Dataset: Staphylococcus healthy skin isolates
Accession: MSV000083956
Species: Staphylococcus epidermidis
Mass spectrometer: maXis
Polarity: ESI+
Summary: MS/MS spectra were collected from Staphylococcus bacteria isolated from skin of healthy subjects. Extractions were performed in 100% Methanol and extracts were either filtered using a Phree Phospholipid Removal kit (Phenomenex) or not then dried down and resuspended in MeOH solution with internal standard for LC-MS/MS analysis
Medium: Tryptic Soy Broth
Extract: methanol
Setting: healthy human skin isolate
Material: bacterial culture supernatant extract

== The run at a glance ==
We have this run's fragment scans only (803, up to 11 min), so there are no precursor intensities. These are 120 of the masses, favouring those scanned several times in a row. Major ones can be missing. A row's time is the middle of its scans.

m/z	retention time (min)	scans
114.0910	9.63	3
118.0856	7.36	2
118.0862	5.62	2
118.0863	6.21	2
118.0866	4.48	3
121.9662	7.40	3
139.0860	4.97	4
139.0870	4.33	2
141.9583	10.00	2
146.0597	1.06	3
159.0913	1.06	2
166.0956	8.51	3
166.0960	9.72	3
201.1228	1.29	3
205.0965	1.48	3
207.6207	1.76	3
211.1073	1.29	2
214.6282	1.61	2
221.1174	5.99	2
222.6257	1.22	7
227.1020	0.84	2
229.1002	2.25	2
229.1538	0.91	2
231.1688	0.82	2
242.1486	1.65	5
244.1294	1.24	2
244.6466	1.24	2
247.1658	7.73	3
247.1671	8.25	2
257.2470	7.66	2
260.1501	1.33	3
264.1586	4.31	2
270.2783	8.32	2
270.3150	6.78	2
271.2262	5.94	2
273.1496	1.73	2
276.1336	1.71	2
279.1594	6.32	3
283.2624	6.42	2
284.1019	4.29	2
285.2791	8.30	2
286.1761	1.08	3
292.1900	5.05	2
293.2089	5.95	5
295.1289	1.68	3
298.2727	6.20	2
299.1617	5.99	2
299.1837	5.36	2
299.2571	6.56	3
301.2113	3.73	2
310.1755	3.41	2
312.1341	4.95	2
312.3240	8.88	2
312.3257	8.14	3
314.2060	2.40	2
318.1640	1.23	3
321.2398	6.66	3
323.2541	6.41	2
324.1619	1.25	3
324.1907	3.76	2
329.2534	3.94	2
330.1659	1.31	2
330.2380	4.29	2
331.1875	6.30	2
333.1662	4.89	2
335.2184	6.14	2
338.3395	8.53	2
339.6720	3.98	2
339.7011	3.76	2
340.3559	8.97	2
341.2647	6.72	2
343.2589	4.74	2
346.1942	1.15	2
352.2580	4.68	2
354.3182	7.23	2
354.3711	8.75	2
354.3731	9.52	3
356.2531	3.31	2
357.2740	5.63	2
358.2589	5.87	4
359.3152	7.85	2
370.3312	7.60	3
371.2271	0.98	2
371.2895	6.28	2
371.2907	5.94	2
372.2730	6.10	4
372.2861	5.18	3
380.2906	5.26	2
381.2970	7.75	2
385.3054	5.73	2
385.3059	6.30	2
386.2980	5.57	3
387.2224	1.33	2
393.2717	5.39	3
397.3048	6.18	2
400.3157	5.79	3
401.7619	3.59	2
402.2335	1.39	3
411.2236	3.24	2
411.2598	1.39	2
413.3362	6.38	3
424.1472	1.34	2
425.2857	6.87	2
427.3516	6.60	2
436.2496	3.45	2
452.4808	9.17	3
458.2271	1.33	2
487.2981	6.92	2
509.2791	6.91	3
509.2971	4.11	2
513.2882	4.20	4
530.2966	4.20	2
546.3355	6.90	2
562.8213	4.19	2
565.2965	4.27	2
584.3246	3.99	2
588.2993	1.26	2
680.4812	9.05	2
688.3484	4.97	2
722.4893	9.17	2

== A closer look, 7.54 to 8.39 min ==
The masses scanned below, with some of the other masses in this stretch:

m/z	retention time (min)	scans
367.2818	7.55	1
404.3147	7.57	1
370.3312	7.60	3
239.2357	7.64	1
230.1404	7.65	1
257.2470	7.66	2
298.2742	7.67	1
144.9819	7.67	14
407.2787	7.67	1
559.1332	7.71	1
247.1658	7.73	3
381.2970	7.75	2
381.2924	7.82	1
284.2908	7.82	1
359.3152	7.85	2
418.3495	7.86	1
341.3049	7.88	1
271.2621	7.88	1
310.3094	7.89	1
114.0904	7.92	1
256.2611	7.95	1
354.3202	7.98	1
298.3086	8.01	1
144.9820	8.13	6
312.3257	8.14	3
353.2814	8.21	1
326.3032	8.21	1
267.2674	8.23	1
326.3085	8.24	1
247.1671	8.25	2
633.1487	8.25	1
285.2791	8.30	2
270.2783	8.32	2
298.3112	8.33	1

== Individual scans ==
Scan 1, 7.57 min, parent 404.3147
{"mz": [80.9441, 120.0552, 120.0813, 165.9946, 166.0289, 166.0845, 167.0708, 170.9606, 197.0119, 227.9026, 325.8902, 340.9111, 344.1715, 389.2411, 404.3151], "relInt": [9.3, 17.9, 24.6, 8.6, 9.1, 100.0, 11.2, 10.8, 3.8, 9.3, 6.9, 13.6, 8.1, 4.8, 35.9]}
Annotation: Tentatively Phe-C16:0, CCCCCCCCCCCCCCCC(=O)NC(Cc1ccccc1)C(=O)O or a related isomer (C25H41NO3, [M+H]+).
Ranked candidates for C25H41NO3 [M+H]+: Phe-C16:0, CCCCCCCCCCCCCCCC(=O)NC(Cc1ccccc1)C(=O)O 0.39; not listed 0.61
Fragment ions: m/z 404.3151 precursor; m/z 167.0708 C9H11O3+; m/z 166.0845 C9H12NO2+; m/z 120.0813 C8H10N+

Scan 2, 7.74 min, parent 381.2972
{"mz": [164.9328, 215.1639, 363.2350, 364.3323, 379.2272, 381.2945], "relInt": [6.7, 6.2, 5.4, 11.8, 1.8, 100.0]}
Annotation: Ion formula probably C21H42NaO4+. Another ion of the same compound would help confirm this.

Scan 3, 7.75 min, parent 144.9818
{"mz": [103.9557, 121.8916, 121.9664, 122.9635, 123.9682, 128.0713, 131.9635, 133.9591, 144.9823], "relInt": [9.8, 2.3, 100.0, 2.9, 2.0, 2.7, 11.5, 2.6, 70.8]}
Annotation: Likely inorganic or metal-containing ion.

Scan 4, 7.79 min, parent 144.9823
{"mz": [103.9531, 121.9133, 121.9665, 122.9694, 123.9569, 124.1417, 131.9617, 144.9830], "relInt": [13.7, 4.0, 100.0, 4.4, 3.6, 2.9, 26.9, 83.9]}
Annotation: Likely inorganic or metal-containing ion.

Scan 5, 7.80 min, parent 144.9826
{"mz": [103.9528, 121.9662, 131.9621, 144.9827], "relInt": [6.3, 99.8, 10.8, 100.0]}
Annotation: Ion formula probably C5H2N2NaS+. A better scan would help confirm this. Some main peaks are unassigned, so the spectrum may be mixed.

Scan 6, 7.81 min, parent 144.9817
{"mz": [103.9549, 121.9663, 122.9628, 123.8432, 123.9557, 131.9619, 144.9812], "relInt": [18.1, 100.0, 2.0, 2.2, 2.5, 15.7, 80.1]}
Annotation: Likely inorganic or metal-containing ion.

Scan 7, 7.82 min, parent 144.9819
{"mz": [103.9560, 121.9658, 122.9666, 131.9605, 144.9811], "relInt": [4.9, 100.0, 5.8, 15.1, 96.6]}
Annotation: Likely inorganic or metal-containing ion.

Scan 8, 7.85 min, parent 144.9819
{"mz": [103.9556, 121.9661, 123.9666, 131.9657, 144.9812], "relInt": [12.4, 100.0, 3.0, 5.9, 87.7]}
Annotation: Likely inorganic or metal-containing ion.

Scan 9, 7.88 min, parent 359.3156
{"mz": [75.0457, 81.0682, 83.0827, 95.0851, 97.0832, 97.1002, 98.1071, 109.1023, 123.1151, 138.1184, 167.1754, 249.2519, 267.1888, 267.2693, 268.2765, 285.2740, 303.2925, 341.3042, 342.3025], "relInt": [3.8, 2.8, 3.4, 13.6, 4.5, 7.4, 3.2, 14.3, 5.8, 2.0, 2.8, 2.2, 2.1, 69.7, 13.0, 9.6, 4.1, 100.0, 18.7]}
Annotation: Tentatively the lipid MG 18:0 (C21H42O4, [M+H]+). A better scan would help confirm this.
Fragment ions: m/z 341.3042 C21H41O3+ (loss of H2O); m/z 303.2925 C18H39O3+ (loss of C3H4O); m/z 267.2693 C18H35O+ (loss of C3H8O3); m/z 123.1151 C9H15+; m/z 109.1023 C8H13+; m/z 97.1002 C7H13+; m/z 95.0851 C7H11+

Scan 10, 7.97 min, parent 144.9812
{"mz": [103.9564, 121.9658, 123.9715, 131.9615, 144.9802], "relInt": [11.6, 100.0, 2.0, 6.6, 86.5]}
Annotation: Likely inorganic or metal-containing ion.

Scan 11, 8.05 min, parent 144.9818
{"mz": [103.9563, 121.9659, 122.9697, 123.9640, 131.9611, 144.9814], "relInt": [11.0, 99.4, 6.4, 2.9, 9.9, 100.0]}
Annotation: Likely inorganic or metal-containing ion.

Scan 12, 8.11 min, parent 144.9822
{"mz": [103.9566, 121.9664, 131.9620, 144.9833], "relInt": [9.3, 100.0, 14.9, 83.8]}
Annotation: Ion formula C5H2N2NaS+; adduct and structure open. A better scan would help confirm this. Some main peaks are unassigned, so the spectrum may be mixed.

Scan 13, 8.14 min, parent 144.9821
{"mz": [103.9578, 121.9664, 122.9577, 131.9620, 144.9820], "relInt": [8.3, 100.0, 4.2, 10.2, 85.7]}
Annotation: Likely inorganic or metal-containing ion.

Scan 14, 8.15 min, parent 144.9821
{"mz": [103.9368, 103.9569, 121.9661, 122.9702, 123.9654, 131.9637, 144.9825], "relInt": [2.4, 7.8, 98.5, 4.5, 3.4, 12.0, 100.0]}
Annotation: Reads as chromium adduct ion (CrC2H7NO3+).

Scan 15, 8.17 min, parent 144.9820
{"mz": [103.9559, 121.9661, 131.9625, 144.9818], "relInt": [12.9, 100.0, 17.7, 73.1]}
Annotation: Ion formula probably C5H2N2NaS+. A better scan would help confirm this. Some main peaks are unassigned, so the spectrum may be mixed.

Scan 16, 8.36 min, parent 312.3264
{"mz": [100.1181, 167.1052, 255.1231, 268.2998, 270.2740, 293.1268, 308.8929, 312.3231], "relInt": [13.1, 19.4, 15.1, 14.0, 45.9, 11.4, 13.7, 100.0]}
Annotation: Ion formula probably C20H42NO+. A better scan would help confirm this.

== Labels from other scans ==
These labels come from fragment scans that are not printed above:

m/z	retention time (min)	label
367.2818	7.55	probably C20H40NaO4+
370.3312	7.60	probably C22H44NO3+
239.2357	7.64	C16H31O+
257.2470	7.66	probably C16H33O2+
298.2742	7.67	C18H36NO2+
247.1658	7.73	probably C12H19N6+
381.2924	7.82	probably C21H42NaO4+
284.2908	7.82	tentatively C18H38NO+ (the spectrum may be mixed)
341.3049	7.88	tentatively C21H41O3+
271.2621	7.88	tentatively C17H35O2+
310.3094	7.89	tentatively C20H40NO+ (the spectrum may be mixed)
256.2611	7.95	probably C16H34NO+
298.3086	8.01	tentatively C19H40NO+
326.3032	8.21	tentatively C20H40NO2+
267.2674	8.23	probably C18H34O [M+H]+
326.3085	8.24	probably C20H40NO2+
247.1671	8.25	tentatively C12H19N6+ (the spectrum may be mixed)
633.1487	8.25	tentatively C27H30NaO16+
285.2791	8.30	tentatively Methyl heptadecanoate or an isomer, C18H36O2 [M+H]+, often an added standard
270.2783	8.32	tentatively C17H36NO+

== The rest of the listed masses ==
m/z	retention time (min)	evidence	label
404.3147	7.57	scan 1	tentatively Phe-C16:0 or an isomer, C25H41NO3 [M+H]+
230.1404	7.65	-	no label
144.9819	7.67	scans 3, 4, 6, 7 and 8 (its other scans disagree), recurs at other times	probably an inorganic or metal-containing ion (perhaps background, or a peak's tail)
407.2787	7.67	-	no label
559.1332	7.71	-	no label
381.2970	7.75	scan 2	tentatively C21H42NaO4+
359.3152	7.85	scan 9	tentatively MG 18:0, C21H42O4 [M+H]+
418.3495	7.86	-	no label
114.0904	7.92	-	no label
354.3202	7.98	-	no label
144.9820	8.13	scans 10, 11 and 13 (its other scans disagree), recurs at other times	probably an inorganic or metal-containing ion (perhaps background, or a peak's tail)
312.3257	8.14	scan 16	tentatively C20H42NO+
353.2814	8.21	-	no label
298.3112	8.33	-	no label